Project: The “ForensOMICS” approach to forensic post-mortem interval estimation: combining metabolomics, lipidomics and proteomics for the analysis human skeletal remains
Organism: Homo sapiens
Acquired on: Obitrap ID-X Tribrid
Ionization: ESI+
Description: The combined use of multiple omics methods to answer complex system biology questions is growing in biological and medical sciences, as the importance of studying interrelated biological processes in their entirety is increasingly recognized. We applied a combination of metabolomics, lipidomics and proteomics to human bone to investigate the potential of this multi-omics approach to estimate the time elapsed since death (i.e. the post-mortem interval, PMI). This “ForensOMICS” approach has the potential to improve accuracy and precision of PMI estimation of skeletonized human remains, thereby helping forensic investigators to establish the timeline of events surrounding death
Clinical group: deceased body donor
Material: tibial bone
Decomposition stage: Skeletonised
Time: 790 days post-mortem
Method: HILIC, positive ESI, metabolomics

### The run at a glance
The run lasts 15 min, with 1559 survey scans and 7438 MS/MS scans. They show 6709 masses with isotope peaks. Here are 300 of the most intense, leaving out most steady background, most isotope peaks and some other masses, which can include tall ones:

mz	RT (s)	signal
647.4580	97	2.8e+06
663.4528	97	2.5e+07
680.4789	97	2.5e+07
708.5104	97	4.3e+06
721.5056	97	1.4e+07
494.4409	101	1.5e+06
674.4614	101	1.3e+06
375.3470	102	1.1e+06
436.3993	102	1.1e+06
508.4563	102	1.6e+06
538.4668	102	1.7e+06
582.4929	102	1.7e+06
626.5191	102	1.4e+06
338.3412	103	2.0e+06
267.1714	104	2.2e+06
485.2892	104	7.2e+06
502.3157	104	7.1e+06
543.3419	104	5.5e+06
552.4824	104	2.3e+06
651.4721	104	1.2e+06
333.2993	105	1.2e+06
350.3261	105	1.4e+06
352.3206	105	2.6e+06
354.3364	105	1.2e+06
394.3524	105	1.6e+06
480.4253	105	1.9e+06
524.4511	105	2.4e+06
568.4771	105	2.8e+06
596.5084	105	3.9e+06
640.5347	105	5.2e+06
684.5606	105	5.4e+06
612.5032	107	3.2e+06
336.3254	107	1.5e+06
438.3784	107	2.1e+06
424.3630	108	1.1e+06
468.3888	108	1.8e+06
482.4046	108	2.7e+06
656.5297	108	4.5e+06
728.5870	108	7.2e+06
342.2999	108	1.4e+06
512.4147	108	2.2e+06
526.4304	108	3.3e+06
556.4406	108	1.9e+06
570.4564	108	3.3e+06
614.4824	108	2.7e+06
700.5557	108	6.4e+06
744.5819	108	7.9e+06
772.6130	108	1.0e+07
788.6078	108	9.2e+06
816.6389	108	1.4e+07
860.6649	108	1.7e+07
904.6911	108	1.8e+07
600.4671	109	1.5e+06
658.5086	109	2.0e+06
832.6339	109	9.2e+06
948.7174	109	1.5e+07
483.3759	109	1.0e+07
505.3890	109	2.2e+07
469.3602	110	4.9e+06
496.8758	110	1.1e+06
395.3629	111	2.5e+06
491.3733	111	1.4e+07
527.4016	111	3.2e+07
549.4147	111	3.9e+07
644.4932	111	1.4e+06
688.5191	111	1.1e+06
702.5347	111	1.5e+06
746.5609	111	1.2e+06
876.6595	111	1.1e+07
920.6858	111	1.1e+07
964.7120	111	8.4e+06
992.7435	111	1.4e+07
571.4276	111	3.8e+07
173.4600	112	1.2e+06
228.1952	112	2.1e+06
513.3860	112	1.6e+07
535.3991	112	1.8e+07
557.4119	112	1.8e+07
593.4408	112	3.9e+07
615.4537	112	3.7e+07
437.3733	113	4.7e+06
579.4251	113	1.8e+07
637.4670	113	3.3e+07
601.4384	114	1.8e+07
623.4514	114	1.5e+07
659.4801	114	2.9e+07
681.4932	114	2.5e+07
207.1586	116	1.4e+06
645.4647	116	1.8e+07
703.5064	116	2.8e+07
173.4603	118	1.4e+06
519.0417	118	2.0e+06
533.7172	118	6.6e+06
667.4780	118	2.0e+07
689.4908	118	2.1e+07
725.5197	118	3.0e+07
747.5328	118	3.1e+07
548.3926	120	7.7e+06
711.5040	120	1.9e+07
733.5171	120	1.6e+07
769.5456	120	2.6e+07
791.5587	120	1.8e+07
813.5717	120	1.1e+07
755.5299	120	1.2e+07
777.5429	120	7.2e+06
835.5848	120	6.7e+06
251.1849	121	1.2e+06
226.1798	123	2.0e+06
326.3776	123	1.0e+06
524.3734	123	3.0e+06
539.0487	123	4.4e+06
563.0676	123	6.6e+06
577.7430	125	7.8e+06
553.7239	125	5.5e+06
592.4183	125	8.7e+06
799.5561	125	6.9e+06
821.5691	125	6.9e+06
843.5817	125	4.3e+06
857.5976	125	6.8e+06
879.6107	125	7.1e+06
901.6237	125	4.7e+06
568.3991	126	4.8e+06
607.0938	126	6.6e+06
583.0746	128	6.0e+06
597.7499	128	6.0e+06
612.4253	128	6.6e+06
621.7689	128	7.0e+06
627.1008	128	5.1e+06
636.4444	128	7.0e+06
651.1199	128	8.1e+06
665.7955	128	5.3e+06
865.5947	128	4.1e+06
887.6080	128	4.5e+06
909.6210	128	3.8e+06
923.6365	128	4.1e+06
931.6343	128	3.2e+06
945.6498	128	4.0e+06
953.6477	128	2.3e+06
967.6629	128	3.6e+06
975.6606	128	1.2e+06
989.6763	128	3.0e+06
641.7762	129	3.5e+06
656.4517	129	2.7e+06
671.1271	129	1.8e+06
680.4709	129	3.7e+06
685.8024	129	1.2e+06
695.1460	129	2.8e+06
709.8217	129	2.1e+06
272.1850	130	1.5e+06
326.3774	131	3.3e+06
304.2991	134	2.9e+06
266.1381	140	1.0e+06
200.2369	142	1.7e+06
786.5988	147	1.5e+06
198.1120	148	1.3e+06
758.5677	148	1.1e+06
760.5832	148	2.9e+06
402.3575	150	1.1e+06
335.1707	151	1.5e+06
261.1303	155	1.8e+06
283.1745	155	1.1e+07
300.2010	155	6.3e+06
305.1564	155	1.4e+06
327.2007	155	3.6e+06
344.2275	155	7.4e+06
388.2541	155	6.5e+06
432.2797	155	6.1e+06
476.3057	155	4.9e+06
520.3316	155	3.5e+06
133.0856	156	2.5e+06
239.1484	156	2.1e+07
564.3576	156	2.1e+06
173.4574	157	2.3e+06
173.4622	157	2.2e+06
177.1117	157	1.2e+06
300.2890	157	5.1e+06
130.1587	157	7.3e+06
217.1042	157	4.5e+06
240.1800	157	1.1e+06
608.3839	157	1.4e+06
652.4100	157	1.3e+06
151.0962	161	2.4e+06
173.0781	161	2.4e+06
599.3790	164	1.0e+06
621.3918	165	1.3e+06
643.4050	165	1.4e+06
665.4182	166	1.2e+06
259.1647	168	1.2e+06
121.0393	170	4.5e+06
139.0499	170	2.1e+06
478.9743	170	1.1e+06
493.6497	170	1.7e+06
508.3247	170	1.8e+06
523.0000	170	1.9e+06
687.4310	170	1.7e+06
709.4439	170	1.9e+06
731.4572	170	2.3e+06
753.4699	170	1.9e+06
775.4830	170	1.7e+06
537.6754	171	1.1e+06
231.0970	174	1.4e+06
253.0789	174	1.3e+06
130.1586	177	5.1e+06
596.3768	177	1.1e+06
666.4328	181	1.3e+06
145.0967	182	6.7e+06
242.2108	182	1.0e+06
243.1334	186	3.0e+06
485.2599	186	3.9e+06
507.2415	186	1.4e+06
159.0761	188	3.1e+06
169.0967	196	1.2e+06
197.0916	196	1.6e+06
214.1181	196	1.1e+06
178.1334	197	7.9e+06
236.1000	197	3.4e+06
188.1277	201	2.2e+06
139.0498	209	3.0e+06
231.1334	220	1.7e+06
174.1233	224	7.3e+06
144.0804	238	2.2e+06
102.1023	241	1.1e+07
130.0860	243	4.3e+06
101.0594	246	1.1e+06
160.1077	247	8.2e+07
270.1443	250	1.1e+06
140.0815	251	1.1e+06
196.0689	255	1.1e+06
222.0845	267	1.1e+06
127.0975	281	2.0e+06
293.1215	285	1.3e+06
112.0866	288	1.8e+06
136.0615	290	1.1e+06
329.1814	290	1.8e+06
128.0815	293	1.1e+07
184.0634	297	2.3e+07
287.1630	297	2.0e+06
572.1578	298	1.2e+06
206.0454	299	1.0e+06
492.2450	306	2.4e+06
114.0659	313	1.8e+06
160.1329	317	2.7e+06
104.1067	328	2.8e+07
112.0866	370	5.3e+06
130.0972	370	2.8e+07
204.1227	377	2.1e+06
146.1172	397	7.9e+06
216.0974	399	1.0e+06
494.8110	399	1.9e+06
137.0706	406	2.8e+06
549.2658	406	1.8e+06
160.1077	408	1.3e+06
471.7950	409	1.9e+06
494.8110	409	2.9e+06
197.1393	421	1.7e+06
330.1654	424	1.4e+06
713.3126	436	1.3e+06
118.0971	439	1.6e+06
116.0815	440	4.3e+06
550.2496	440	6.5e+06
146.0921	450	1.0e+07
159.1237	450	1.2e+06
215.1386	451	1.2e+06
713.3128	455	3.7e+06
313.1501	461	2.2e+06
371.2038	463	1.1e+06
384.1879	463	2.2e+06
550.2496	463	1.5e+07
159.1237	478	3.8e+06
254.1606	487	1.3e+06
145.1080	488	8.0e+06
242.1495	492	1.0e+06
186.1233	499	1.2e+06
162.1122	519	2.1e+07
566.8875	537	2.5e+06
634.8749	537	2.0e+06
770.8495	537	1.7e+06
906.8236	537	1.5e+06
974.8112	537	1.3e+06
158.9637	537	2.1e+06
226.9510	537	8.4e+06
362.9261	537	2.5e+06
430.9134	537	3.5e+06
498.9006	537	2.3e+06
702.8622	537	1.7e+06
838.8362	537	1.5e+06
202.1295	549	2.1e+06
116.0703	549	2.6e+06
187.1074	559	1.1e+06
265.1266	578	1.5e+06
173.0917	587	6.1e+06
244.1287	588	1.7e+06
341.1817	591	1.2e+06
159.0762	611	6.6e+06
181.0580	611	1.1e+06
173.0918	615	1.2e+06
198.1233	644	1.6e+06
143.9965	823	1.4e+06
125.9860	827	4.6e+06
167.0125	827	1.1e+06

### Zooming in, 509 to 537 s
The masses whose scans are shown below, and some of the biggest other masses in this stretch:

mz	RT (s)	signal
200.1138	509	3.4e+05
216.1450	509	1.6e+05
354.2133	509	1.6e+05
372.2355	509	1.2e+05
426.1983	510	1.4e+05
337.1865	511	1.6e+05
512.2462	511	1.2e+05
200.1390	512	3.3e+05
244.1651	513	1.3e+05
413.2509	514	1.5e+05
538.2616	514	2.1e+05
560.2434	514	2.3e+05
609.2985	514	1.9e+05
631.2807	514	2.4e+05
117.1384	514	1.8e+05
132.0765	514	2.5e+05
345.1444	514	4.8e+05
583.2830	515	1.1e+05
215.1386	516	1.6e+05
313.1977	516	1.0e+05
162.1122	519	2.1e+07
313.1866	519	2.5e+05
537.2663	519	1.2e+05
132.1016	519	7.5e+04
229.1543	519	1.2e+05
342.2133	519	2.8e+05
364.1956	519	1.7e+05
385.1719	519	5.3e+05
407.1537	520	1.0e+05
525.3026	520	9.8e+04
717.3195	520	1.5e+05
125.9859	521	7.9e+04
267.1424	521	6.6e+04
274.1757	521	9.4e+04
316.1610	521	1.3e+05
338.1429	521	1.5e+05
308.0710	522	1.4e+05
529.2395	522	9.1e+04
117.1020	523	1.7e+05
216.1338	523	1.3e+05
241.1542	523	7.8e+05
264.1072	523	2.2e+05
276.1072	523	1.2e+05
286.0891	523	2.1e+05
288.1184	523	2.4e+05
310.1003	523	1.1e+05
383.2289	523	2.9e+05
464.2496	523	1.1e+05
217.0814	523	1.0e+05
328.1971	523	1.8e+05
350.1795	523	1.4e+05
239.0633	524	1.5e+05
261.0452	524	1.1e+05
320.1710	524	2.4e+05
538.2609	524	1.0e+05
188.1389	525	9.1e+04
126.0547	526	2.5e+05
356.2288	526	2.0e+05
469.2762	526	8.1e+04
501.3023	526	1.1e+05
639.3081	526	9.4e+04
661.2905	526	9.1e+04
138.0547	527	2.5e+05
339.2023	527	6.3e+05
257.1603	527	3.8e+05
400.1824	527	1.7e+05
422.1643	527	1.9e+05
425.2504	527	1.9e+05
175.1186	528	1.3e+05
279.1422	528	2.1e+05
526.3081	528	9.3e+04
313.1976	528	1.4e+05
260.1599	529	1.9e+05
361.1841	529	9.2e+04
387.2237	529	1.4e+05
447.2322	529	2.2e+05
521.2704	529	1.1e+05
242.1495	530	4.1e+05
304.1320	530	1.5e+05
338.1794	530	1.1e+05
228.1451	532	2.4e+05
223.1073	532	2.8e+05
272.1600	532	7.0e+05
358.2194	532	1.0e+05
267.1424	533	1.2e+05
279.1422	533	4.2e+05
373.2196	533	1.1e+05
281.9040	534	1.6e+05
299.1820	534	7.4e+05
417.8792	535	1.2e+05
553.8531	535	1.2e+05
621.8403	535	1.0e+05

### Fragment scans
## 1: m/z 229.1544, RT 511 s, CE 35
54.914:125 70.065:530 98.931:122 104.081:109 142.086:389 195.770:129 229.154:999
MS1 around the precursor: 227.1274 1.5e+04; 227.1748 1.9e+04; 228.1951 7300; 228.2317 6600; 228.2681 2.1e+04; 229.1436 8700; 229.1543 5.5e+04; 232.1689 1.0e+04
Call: Tentative composition C11H21N2O3+. Estimated probability 0.73.
Chance of each structure for C11H20N2O3 [M+H]+: 9% CC(C)NC(=O)C1CCCN1C(=O)C(C)O; 4% Pro-ile, CCC(C)C(NC(=O)C1CCCN1)C(=O)O; 87% not listed
Fragment ions: 70.065 C4H8N+; 142.086 C7H12NO2+; 229.154 precursor

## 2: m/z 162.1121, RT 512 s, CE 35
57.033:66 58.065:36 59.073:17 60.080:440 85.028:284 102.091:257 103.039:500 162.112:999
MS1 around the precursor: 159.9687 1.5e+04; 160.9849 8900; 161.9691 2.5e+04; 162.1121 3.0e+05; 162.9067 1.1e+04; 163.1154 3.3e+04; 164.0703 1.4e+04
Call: Composition C7H16NO3+; not identified further. Estimated probability 1.00.
Fragment ions: 57.033 C3H5O+; 58.065 C3H8N+; 60.080 C3H10N+; 85.028 C4H5O2+; 102.091 C5H12NO+; 103.039 C4H7O3+; 162.112 precursor

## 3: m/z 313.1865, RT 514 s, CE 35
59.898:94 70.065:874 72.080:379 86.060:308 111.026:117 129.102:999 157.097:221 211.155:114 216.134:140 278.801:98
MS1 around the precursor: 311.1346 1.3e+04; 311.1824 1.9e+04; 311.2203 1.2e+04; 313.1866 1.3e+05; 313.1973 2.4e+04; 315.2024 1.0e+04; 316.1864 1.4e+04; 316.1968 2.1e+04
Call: Likely formula C14H24N4O4 ([M+H]+, ion C14H25N4O4+). Estimated probability 0.91.
Fragment ions: 70.065 C4H8N+; 72.080 C4H10N+; 86.060 C4H8NO+; 129.102 C6H13N2O+; 157.097 C7H13N2O2+; 211.155 C10H19N4O+; 216.134 C9H18N3O3+

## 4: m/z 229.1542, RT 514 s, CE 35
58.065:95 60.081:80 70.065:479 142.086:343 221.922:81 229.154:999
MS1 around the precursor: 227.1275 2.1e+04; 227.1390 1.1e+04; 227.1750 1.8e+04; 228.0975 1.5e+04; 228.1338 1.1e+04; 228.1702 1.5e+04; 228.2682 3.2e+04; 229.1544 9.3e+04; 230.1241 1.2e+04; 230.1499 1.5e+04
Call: Likely formula C11H20N2O3 ([M+H]+, ion C11H21N2O3+). Estimated probability 0.89. Likely class: Carboxylic acids and derivatives.
Chance of each structure for C11H20N2O3 [M+H]+: 10% CC(C)NC(=O)C1CCCN1C(=O)C(C)O; 4% Tmap, CC(C(=O)N1CCCC1C(=O)[O-])[N+](C)(C)C; 86% not listed
Fragment ions: 58.065 C3H8N+; 60.081 C3H10N+; 70.065 C4H8N+; 142.086 C7H12NO2+; 229.154 precursor

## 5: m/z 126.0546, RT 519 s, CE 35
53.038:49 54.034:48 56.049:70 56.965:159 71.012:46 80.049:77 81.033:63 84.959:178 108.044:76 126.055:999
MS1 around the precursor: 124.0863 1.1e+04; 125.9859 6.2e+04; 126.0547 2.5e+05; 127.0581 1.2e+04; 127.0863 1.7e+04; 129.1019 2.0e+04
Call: Likely formula C6H7NO2 ([M+H]+, ion C6H8NO2+). Estimated probability 0.80.
Chance of each structure for C6H7NO2 [M+H]+: 9% 7-methyl-4H-1,4-oxazepin-5-one, CC1=CC(=O)NC=CO1; 6% 2-methyl-4H-1,4-oxazepin-5-one, CC1=CNC(=O)C=CO1; 4% Cc1occc(=O)c1N (in silico); 3% 2-methyl-1,4-oxazepin-6-ol, CC1=CN=CC(O)=CO1; 3% Cc1c(N)occc1=O (in silico); 75% not listed
Fragment ions: 53.038 C4H5+; 54.034 C3H4N+; 56.049 C3H6N+; 71.012 C3H3O2+; 80.049 C5H6N+; 81.033 C5H5O+; 108.044 C6H6NO+; 126.055 precursor

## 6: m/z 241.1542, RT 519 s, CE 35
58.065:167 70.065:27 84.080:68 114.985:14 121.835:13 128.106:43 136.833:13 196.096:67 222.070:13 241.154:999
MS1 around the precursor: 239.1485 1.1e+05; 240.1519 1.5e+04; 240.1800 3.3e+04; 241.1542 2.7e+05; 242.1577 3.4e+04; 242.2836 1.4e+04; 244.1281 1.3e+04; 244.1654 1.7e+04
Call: Composition C12H21N2O3+; not identified further. Estimated probability 1.00. Likely class: Carboxylic acids and derivatives.
Fragment ions: 58.065 C3H8N+; 70.065 C4H8N+; 84.080 C5H10N+; 128.106 C7H14NO+; 196.096 C10H14NO3+; 241.154 precursor

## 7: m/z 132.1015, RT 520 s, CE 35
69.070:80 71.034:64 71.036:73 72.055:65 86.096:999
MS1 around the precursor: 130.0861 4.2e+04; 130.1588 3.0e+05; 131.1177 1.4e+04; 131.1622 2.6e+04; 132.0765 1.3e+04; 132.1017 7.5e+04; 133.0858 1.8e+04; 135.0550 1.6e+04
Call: Likely formula C6H13NO2 ([M+H]+, ion C6H14NO2+). Estimated probability 0.94. Likely class: Carboxylic acids and derivatives.
Fragment ions: 69.070 C5H9+; 86.096 C5H12N+

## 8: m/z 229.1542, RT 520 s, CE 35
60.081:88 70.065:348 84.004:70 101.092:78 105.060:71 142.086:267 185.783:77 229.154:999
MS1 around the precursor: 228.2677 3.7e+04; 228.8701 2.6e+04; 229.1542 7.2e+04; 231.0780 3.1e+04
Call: Composition C11H21N2O3+; not identified further. Estimated probability 0.99.
Fragment ions: 60.081 C3H10N+; 70.065 C4H8N+; 142.086 C7H12NO2+; 229.154 precursor

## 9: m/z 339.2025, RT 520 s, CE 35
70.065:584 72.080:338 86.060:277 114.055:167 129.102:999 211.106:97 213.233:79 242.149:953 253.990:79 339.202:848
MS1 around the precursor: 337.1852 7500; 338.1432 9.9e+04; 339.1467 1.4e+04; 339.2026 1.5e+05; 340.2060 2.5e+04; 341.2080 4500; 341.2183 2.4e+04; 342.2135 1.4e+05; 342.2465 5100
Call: Likely formula C16H26N4O4 ([M+H]+, ion C16H27N4O4+). Estimated probability 0.93. Likely class: Carboxylic acids and derivatives.
Fragment ions: 70.065 C4H8N+; 72.080 C4H10N+; 86.060 C4H8NO+; 114.055 C5H8NO2+; 129.102 C6H13N2O+; 211.106 C10H15N2O3+; 242.149 C11H20N3O3+; 339.202 precursor

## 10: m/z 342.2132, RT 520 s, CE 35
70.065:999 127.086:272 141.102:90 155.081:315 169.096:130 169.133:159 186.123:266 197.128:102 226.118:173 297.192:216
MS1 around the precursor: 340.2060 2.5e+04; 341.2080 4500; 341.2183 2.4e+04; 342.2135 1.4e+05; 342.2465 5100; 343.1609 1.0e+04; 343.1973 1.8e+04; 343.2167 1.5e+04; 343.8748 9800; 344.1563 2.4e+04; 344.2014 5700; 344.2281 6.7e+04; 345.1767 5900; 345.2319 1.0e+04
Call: Likely formula C15H27N5O4 ([M+H]+, ion C15H28N5O4+). Estimated probability 0.98. Likely class: Polypeptides.
Fragment ions: 70.065 C4H8N+; 127.086 C6H11N2O+; 141.102 C7H13N2O+; 155.081 C7H11N2O2+; 169.096 C8H13N2O2+; 169.133 C9H17N2O+; 186.123 C8H16N3O2+; 197.128 C10H17N2O2+; 226.118 C10H16N3O3+; 297.192 C14H25N4O3+

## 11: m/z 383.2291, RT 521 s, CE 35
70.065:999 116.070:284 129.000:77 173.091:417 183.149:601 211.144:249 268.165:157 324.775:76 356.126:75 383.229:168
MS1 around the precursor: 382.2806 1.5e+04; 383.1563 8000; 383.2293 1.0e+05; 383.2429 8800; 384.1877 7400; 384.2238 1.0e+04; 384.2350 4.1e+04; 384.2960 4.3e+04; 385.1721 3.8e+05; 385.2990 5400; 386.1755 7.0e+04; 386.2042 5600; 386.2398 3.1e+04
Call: Likely formula C18H30N4O5 ([M+H]+, ion C18H31N4O5+). Estimated probability 0.95. Likely class: Polypeptides.
Chance of each structure for C18H30N4O5 [M+H]+: 7% CCC(C)C(NC(=O)C1CCCN1)C(=O)NCC(=O)N1CCCC1C(=O)O (in silico); 6% CC(C)CC(NC(=O)C1CCCN1)C(=O)NCC(=O)N1CCCC1C(=O)O (in silico); 87% not listed
Fragment ions: 70.065 C4H8N+; 116.070 C5H10NO2+; 173.091 C7H13N2O3+; 183.149 C10H19N2O+; 211.144 C11H19N2O2+; 268.165 C13H22N3O3+; 383.229 precursor

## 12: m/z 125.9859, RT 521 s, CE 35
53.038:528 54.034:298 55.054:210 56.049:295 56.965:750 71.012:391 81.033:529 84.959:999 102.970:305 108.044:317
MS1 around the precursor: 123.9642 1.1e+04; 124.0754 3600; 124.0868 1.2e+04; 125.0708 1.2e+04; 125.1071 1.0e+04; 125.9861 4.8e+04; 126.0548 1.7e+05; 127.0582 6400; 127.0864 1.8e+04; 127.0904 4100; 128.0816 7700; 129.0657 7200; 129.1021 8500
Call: Unknown. The spectrum may be mixed.

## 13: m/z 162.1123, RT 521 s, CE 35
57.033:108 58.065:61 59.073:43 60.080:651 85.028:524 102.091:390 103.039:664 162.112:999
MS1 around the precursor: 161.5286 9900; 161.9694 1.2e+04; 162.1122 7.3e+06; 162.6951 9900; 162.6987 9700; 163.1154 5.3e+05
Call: Composition C7H16NO3+; not identified further. Estimated probability 1.00.
Fragment ions: 57.033 C3H5O+; 58.065 C3H8N+; 60.080 C3H10N+; 85.028 C4H5O2+; 102.091 C5H12NO+; 103.039 C4H7O3+; 162.112 precursor

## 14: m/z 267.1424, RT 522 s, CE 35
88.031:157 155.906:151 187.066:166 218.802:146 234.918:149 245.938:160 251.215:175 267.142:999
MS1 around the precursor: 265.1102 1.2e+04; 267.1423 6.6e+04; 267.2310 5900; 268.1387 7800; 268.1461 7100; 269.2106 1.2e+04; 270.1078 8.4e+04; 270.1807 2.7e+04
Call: Composition C10H20N4NaO3+; not identified further. This ion alone may not settle the call.

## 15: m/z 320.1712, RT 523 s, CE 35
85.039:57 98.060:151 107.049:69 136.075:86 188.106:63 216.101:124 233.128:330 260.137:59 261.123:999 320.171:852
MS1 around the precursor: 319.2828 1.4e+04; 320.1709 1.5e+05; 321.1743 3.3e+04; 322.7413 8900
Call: Likely formula C15H21N5O3 ([M+H]+, ion C15H22N5O3+). Estimated probability 0.96.
Chance of each structure for C15H21N5O3 [M+H]+: 50% N=C(N)NCCCC1NC(=O)C(Cc2ccc(O)cc2)NC1=O; 50% not listed
Fragment ions: 85.039 C3H5N2O+; 98.060 C5H8NO+; 107.049 C7H7O+; 136.075 C8H10NO+; 188.106 C12H14NO+; 216.101 C13H14NO2+; 233.128 C13H17N2O2+; 261.123 C14H17N2O3+; 320.171 precursor

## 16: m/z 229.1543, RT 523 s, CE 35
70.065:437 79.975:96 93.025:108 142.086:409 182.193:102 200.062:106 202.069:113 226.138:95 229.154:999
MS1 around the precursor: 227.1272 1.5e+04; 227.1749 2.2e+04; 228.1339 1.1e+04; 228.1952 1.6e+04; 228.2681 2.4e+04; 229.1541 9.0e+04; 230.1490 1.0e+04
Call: Tentative composition C11H21N2O3+. Estimated probability 0.73. Likely class: Carboxylic acids and derivatives.
Chance of each structure for C11H20N2O3 [M+H]+: 12% CC(C)NC(=O)C1CCCN1C(=O)C(C)O; 88% not listed
Fragment ions: 70.065 C4H8N+; 142.086 C7H12NO2+; 229.154 precursor

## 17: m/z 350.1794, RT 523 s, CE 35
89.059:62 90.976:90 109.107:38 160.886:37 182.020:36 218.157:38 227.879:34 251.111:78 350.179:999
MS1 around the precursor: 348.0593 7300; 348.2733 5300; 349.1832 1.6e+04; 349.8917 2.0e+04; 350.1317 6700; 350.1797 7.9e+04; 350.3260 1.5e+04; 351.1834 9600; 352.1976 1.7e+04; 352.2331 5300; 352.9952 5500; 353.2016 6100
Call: Tentative composition C14H25N5NaO4+. This ion alone may not settle the call.

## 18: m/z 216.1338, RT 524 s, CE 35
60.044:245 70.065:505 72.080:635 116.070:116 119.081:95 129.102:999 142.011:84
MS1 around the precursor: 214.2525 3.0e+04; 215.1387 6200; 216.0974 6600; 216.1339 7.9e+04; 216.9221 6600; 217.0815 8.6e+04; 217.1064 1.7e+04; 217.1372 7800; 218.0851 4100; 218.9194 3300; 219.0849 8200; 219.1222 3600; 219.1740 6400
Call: Composition C9H18N3O3+; not identified further. Estimated probability 0.99. Likely class: Carboxylic acids and derivatives.
Fragment ions: 60.044 C2H6NO+; 70.065 C4H8N+; 72.080 C4H10N+; 116.070 C5H10NO2+; 119.081 C4H11N2O2+; 129.102 C6H13N2O+

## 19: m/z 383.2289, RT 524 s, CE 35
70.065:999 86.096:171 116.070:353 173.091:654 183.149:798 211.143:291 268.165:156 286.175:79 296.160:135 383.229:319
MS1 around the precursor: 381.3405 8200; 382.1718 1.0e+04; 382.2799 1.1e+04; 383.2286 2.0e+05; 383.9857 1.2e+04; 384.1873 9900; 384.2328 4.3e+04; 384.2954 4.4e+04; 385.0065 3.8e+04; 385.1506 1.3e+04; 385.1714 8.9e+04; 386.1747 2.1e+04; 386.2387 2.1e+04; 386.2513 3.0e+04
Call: Likely formula C18H30N4O5 ([M+H]+, ion C18H31N4O5+). Estimated probability 0.97. Likely class: Polypeptides.
Chance of each structure for C18H30N4O5 [M+H]+: 7% CCC(C)C(NC(=O)C1CCCN1)C(=O)NCC(=O)N1CCCC1C(=O)O (in silico); 6% CC(C)CC(NC(=O)C1CCCN1)C(=O)NCC(=O)N1CCCC1C(=O)O (in silico); 87% not listed
Fragment ions: 70.065 C4H8N+; 86.096 C5H12N+; 116.070 C5H10NO2+; 173.091 C7H13N2O3+; 183.149 C10H19N2O+; 211.143 C11H19N2O2+; 268.165 C13H22N3O3+; 286.175 C13H24N3O4+; 296.160 C14H22N3O4+; 383.229 precursor

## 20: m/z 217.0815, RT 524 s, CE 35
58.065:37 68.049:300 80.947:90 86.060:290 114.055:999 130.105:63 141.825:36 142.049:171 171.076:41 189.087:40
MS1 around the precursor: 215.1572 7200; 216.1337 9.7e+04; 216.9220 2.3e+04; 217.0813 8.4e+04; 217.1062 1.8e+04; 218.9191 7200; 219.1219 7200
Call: Likely formula C8H12N2O5 ([M+H]+, ion C8H13N2O5+). Estimated probability 0.84. Likely class: Carboxylic acids and derivatives.
Fragment ions: 68.049 C4H6N+; 86.060 C4H8NO+; 114.055 C5H8NO2+; 142.049 C6H8NO3+; 171.076 C7H11N2O3+; 189.087 C7H13N2O4+

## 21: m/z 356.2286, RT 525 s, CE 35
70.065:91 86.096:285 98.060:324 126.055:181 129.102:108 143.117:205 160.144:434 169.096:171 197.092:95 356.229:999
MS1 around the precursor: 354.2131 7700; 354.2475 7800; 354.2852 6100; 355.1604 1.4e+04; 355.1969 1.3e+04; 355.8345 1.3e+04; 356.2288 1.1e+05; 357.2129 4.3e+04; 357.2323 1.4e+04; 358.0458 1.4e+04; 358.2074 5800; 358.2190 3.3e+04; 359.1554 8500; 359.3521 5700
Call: Composition C16H30N5O4+; not identified further. This ion alone may not settle the call. Estimated probability 0.92.
Fragment ions: 70.065 C4H8N+; 86.096 C5H12N+; 98.060 C5H8NO+; 126.055 C6H8NO2+; 129.102 C6H13N2O+; 143.117 C7H15N2O+; 160.144 C7H18N3O+; 169.096 C8H13N2O2+; 197.092 C9H13N2O3+; 356.229 precursor

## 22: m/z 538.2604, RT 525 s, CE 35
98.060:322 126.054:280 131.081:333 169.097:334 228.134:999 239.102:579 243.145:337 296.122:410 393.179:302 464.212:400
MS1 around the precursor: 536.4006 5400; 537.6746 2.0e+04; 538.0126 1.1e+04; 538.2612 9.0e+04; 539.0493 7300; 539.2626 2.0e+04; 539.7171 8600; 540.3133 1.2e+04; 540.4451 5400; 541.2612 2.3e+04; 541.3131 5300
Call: Unknown.

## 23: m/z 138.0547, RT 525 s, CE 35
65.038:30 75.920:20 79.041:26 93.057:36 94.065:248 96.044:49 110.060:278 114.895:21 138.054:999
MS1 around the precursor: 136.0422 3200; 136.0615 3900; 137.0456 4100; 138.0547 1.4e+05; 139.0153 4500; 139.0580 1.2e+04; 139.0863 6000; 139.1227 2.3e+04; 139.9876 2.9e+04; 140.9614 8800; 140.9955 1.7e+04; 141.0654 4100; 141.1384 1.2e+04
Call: Composition C7H8NO2+; not identified further. Estimated probability 1.00. Likely class: Pyridines and derivatives.
Fragment ions: 65.038 C5H5+; 93.057 C6H7N+•; 94.065 C6H8N+; 96.044 C5H6NO+; 110.060 C6H8NO+; 138.054 precursor

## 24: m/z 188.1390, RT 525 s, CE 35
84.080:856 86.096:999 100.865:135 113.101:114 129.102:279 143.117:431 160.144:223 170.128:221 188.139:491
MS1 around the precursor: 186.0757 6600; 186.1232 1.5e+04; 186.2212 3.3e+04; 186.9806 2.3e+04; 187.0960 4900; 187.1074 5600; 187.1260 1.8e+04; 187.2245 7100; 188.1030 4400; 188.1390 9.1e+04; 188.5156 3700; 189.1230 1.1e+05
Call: Likely formula C8H17N3O2 ([M+H]+, ion C8H18N3O2+). Estimated probability 0.90. Likely class: Carboxylic acids and derivatives.
Chance of each structure for C8H17N3O2 [M+H]+: 8% NCCCCCNC(=O)CNC=O (in silico); 7% 2-amino-N-(5-formamidopentyl)acetamide, NCC(=O)NCCCCCNC=O; 85% not listed
Fragment ions: 84.080 C5H10N+; 86.096 C5H12N+; 129.102 C6H13N2O+; 143.117 C7H15N2O+; 160.144 C7H18N3O+; 170.128 C8H16N3O+; 188.139 precursor

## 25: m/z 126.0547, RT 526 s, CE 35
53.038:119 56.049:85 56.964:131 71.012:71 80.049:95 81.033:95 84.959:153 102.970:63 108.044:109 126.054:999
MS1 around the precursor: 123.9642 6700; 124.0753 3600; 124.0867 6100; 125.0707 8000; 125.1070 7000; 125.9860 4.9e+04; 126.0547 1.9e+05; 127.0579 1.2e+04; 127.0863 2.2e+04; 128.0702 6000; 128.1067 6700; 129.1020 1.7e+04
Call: Composition C6H8NO2+; not identified further. Possibly formed in the source. Estimated probability 0.98.
Fragment ions: 53.038 C4H5+; 56.049 C3H6N+; 71.012 C3H3O2+; 80.049 C5H6N+; 81.033 C5H5O+; 108.044 C6H6NO+; 126.054 precursor

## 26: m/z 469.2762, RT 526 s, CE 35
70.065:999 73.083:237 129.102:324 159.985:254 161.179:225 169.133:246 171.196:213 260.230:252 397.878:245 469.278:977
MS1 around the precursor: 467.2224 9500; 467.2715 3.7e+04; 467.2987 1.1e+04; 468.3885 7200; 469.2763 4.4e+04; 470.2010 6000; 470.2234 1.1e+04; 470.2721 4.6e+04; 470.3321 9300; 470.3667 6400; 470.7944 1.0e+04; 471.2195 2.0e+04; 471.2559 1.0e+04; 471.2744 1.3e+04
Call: Unknown.

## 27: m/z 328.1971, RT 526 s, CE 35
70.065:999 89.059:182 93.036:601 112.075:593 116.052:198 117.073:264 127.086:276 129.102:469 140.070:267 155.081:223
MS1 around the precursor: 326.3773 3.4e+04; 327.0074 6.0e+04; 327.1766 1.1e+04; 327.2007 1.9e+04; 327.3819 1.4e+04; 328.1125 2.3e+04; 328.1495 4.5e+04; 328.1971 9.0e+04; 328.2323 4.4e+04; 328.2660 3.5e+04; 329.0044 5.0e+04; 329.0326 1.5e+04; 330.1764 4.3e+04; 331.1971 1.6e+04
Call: Tentative composition C14H26N5O4+. Estimated probability 0.53. The spectrum may be mixed.
Fragment ions: 70.065 C4H8N+; 112.075 C6H10NO+; 127.086 C6H11N2O+; 129.102 C6H13N2O+; 140.070 C7H10NO2+; 155.081 C7H11N2O2+

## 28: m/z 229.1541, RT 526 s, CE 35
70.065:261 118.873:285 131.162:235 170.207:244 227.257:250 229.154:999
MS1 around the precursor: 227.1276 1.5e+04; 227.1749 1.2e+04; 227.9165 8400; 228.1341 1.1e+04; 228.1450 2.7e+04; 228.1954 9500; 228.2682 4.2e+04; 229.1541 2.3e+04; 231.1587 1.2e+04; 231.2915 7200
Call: Composition C11H21N2O3+; not identified further. This scan alone may not settle the call.

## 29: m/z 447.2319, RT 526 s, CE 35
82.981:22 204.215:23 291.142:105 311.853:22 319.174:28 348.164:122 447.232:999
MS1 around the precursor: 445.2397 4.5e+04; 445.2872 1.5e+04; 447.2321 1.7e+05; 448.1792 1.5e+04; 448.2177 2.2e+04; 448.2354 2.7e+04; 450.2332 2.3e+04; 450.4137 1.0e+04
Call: Likely formula C19H32N6O5 ([M+Na]+, ion C19H32N6NaO5+). This ion alone may not settle the call. Estimated probability 0.88.
Fragment ions: 291.142 C12H20N4NaO3+; 319.174 C16H26NNaO4+•; 348.164 C14H23N5NaO4+; 447.232 precursor

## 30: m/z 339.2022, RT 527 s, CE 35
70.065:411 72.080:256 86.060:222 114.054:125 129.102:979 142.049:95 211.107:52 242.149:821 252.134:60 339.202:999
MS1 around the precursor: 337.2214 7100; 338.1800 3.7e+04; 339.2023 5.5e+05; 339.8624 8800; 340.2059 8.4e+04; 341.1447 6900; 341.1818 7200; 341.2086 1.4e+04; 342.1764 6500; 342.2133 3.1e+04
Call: Likely formula C16H26N4O4 ([M+H]+, ion C16H27N4O4+). Estimated probability 0.94. Likely class: Carboxylic acids and derivatives.
Fragment ions: 70.065 C4H8N+; 72.080 C4H10N+; 86.060 C4H8NO+; 114.054 C5H8NO2+; 129.102 C6H13N2O+; 142.049 C6H8NO3+; 211.107 C10H15N2O3+; 242.149 C11H20N3O3+; 252.134 C12H18N3O3+; 339.202 precursor

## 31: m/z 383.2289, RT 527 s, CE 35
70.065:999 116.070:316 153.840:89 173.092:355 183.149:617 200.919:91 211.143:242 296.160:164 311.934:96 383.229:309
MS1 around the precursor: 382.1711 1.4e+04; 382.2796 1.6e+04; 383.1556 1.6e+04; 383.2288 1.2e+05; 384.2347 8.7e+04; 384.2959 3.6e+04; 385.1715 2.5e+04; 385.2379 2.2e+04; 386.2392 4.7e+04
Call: Unknown.

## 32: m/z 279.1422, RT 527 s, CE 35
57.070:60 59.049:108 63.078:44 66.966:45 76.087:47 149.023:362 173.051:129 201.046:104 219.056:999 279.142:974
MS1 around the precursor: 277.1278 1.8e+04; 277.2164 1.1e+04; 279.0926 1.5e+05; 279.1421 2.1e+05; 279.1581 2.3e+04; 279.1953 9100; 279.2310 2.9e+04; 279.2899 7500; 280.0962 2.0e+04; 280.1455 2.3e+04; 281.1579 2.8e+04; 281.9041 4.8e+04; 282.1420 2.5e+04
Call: Composition C11H20N4NaO3+; not identified further. This ion alone may not settle the call. The spectrum may be mixed.

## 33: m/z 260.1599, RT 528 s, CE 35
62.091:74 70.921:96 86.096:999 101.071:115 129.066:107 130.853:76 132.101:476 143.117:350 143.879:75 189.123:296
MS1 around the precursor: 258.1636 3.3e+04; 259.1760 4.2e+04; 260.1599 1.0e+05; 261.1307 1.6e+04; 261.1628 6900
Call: Likely formula C11H21N3O4 ([M+H]+, ion C11H22N3O4+). Estimated probability 0.98. Likely class: Polypeptides.
Chance of each structure for C11H21N3O4 [M+H]+: 45% Ala-Gly-Leu, CC(C)CC(NC(=O)CNC(=O)C(C)N)C(=O)O; 7% Ala-Gly-Ile, CCC(C)C(NC(=O)CNC(=O)C(C)N)C(=O)O; 48% not listed
Fragment ions: 86.096 C5H12N+; 101.071 C4H9N2O+; 129.066 C5H9N2O2+; 132.101 C6H14NO2+; 143.117 C7H15N2O+; 189.123 C8H17N2O3+

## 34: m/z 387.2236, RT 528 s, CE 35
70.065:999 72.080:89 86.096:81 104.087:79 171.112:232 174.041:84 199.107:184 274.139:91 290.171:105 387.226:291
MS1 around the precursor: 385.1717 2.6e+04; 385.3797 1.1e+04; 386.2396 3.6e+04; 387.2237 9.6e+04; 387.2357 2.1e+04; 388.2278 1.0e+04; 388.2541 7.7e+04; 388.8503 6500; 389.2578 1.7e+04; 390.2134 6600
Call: Likely formula C17H30N4O6 ([M+H]+, ion C17H31N4O6+). Estimated probability 0.93. Likely class: Polypeptides.
Fragment ions: 70.065 C4H8N+; 72.080 C4H10N+; 86.096 C5H12N+; 171.112 C8H15N2O2+; 199.107 C9H15N2O3+; 274.139 C11H20N3O5+; 387.226 precursor

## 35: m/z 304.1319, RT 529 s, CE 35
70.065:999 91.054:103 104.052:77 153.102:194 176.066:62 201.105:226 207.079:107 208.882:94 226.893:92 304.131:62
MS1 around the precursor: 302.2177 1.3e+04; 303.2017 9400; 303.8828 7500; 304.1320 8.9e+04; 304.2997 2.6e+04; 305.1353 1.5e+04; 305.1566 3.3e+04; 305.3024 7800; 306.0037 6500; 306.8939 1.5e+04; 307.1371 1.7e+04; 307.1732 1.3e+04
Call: Likely formula C12H21N3O4S ([M+H]+, ion C12H22N3O4S+). Estimated probability 0.95. Likely class: Carboxylic acids and derivatives.
Chance of each structure for C12H21N3O4S [M+H]+: 50% Pro-Met-Gly, CSCCC(NC(=O)C1CCCN1)C(=O)NCC(=O)O; 50% not listed
Fragment ions: 70.065 C4H8N+; 91.054 C7H7+; 104.052 C4H10NS+; 153.102 C8H13N2O+; 176.066 C5H10N3O4+; 201.105 C9H17N2OS+; 207.079 C7H15N2O3S+; 304.131 precursor

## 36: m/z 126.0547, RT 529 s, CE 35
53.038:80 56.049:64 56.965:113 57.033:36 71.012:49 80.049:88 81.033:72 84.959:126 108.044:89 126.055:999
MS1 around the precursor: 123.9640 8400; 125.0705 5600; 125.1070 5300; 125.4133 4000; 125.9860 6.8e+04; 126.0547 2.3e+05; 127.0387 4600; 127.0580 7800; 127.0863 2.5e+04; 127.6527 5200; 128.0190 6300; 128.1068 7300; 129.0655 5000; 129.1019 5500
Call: Composition C6H8NO2+; not identified further. Possibly formed in the source. Estimated probability 1.00.
Fragment ions: 53.038 C4H5+; 56.049 C3H6N+; 57.033 C3H5O+; 71.012 C3H3O2+; 80.049 C5H6N+; 81.033 C5H5O+; 108.044 C6H6NO+; 126.055 precursor

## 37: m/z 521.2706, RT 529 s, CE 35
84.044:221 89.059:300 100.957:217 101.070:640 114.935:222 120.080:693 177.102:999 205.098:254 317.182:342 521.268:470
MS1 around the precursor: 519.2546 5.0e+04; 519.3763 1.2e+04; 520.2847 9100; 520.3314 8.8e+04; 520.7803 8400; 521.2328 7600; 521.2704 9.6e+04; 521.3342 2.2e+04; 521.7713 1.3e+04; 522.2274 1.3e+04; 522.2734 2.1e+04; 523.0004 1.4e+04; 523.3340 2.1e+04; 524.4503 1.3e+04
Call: Tentative composition C24H37N6O7+. Estimated probability 0.53.
Chance of each structure for C24H36N6O7 [M+H]+: 5% CC(C)CC(NC(=O)CNC(=O)CN)C(=O)NC(Cc1ccccc1)C(=O)NCC(=O)NC(C=O)CO; 5% CC(C)CC(NC(=O)C(Cc1ccccc1)NC(=O)CNC(=O)C(CCC(N)=O)NC(=O)CN)C(=O)O; 4% CC(C)CC(NC(=O)CNC(=O)C(N)Cc1ccccc1)C(=O)NCC(=O)NC(CCC(N)=O)C(=O)O (in silico); 86% not listed
Fragment ions: 84.044 C4H6NO+; 101.070 C4H9N2O+; 120.080 C8H10N+; 177.102 C10H13N2O+; 521.268 precursor

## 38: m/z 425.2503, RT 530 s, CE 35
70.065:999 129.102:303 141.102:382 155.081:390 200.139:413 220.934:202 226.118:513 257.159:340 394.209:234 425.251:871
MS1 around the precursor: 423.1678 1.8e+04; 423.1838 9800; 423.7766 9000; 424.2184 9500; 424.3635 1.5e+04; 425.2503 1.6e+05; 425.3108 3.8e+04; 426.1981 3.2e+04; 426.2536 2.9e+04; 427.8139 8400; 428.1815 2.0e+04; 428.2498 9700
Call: Likely formula C19H32N6O5 ([M+H]+, ion C19H33N6O5+). This scan alone may not settle the call. Estimated probability 0.88.
Fragment ions: 70.065 C4H8N+; 129.102 C6H13N2O+; 141.102 C7H13N2O+; 155.081 C7H11N2O2+; 200.139 C9H18N3O2+; 226.118 C10H16N3O3+; 257.159 C11H21N4O3+; 425.251 precursor

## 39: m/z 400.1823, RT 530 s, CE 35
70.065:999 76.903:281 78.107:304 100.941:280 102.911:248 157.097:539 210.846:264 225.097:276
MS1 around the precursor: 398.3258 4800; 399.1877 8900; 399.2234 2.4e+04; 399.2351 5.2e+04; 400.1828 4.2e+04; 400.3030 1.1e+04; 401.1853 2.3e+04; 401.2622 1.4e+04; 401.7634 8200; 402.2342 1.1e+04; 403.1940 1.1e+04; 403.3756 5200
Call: No confident match or formula.

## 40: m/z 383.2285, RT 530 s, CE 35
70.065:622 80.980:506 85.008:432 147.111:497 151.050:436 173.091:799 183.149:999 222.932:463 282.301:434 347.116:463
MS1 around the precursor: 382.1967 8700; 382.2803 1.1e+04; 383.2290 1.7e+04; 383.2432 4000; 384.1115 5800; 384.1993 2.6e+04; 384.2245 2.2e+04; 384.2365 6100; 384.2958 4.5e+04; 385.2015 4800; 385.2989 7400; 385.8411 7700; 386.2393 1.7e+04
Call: Tentative composition C18H31N4O5+. This scan alone may not settle the call.

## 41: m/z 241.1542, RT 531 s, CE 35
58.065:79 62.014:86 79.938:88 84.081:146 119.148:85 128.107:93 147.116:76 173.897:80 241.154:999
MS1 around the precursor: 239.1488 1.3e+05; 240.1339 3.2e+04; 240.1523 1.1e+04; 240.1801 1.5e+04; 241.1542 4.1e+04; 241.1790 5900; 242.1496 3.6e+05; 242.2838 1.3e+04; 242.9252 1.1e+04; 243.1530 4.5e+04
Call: Tentative composition C12H21N2O3+. Estimated probability 0.52.
Fragment ions: 58.065 C3H8N+; 84.081 C5H10N+; 128.107 C7H14NO+; 147.116 C11H15+; 241.154 precursor

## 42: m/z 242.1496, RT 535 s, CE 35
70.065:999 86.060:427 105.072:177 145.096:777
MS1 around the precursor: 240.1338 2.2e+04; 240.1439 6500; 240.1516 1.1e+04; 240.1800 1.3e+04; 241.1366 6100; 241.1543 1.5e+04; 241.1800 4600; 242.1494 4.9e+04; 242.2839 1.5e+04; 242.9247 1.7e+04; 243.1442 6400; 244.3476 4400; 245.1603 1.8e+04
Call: Likely formula C11H19N3O3 ([M+H]+, ion C11H20N3O3+). Estimated probability 0.99. Likely class: Carboxylic acids and derivatives.
Fragment ions: 70.065 C4H8N+; 86.060 C4H8NO+; 145.096 C6H13N2O2+

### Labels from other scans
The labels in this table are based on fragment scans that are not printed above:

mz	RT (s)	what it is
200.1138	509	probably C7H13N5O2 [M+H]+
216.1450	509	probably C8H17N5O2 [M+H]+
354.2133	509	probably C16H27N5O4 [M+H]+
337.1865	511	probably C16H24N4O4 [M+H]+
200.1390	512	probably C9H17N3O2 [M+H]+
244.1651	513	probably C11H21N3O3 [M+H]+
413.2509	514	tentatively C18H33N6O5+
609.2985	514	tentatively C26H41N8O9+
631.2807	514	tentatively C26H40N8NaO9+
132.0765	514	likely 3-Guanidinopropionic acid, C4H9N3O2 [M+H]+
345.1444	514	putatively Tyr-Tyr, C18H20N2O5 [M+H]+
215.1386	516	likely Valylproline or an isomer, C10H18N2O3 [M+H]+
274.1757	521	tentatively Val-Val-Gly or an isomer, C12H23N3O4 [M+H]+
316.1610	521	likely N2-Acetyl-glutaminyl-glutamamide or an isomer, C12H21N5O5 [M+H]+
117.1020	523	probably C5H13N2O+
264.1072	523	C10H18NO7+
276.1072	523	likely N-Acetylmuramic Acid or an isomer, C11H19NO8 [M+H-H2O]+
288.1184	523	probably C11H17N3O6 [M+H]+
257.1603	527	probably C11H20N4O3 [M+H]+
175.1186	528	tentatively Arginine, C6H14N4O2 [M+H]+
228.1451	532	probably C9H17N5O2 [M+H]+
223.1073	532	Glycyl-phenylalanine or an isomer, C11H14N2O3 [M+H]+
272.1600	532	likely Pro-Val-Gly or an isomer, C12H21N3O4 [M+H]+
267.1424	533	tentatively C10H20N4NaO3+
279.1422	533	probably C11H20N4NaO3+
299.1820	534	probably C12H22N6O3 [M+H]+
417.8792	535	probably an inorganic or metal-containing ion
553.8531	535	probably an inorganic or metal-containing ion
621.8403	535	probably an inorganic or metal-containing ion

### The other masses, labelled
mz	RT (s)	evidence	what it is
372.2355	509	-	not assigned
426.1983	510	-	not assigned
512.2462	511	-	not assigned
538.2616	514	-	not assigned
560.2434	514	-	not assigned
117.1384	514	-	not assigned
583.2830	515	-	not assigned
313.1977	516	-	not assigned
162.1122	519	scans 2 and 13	C7H16NO3+
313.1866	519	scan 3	probably C14H24N4O4 [M+H]+
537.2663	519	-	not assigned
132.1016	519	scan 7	probably C6H13NO2 [M+H]+
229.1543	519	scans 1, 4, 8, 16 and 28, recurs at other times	probably C11H20N2O3 [M+H]+ (perhaps background, or a peak's tail)
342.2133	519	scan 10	probably C15H27N5O4 [M+H]+
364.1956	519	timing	probably [M+Na]+ of the molecule that gives 342.2133 (C15H27N5O4)
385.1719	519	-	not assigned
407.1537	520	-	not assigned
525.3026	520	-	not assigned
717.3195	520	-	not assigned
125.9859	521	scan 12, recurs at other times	not assigned (perhaps background, or a peak's tail)
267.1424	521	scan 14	probably C10H20N4NaO3+
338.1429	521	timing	probably [M+Na]+ of the molecule that gives 316.1610 (likely N2-Acetyl-glutaminyl-glutamamide or an isomer)
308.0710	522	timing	probably [M+2Na-H]+ of the molecule that gives 264.1072 (C10H17NO7)
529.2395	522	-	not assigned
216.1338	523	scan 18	C9H18N3O3+
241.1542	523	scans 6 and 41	C12H21N2O3+
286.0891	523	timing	probably [M+Na]+ of the molecule that gives 264.1072 (C10H17NO7)
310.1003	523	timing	probably [M+Na]+ of the molecule that gives 288.1184 (C11H17N3O6)
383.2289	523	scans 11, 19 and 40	probably C18H30N4O5 [M+H]+
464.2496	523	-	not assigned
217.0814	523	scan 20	probably C8H12N2O5 [M+H]+
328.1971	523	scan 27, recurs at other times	tentatively C14H26N5O4+ (the spectrum may be mixed) (perhaps background, or a peak's tail)
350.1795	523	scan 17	tentatively C14H25N5NaO4+
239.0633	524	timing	probably [M+Na]+ of the molecule that gives 217.0814 (C8H12N2O5)
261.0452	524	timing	probably [M+2Na-H]+ of the molecule that gives 217.0814 (C8H12N2O5)
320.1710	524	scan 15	probably C15H21N5O3 [M+H]+
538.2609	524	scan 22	not assigned
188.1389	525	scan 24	probably C8H17N3O2 [M+H]+
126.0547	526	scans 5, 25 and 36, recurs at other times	probably C6H7NO2 [M+H]+ (perhaps background, or a peak's tail)
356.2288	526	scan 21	probably C16H30N5O4+
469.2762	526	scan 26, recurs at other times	not assigned (perhaps background, or a peak's tail)
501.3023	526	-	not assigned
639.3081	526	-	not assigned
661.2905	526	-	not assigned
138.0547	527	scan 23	C7H8NO2+
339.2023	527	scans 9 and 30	probably C16H26N4O4 [M+H]+
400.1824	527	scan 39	not assigned
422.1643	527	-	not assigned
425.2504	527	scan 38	probably C19H32N6O5 [M+H]+
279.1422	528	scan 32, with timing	probably [M+Na]+ of the molecule that gives 257.1603 (C11H20N4O3)
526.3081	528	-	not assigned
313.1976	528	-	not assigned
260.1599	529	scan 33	probably C11H21N3O4 [M+H]+
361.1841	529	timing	probably [M+Na]+ of the molecule that gives 339.2023 (C16H26N4O4)
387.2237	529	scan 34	probably C17H30N4O6 [M+H]+
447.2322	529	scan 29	probably C19H32N6O5 [M+Na]+
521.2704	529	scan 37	tentatively C24H37N6O7+
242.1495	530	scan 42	probably C11H19N3O3 [M+H]+
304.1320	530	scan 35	probably C12H21N3O4S [M+H]+
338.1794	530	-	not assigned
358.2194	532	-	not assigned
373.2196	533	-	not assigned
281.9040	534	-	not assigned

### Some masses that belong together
- At 519 s, 2 masses probably come from one molecule, C15H27N5O4: 342.2133 [M+H]+ and 364.1956 [M+Na]+.
- At 521 s, 2 masses probably come from one molecule, likely N2-Acetyl-glutaminyl-glutamamide or an isomer (C12H21N5O5): 316.1610 [M+H]+ and 338.1429 [M+Na]+.
- At 523 s, 2 masses probably come from one molecule, C11H17N3O6: 288.1184 [M+H]+ and 310.1003 [M+Na]+.
- At 523 s, 3 masses probably come from one molecule, C10H17NO7: 264.1072 [M+H]+, 286.0891 [M+Na]+ and 308.0710 [M+2Na-H]+.
- At 523 s, 3 masses probably come from one molecule, C8H12N2O5: 217.0814 [M+H]+, 239.0633 [M+Na]+ and 261.0452 [M+2Na-H]+.
- At 527 s, 2 masses probably come from one molecule, C16H26N4O4: 339.2023 [M+H]+ and 361.1841 [M+Na]+.
- At 527 s, 2 masses probably come from one molecule, C11H20N4O3: 257.1603 [M+H]+ and 279.1422 [M+Na]+.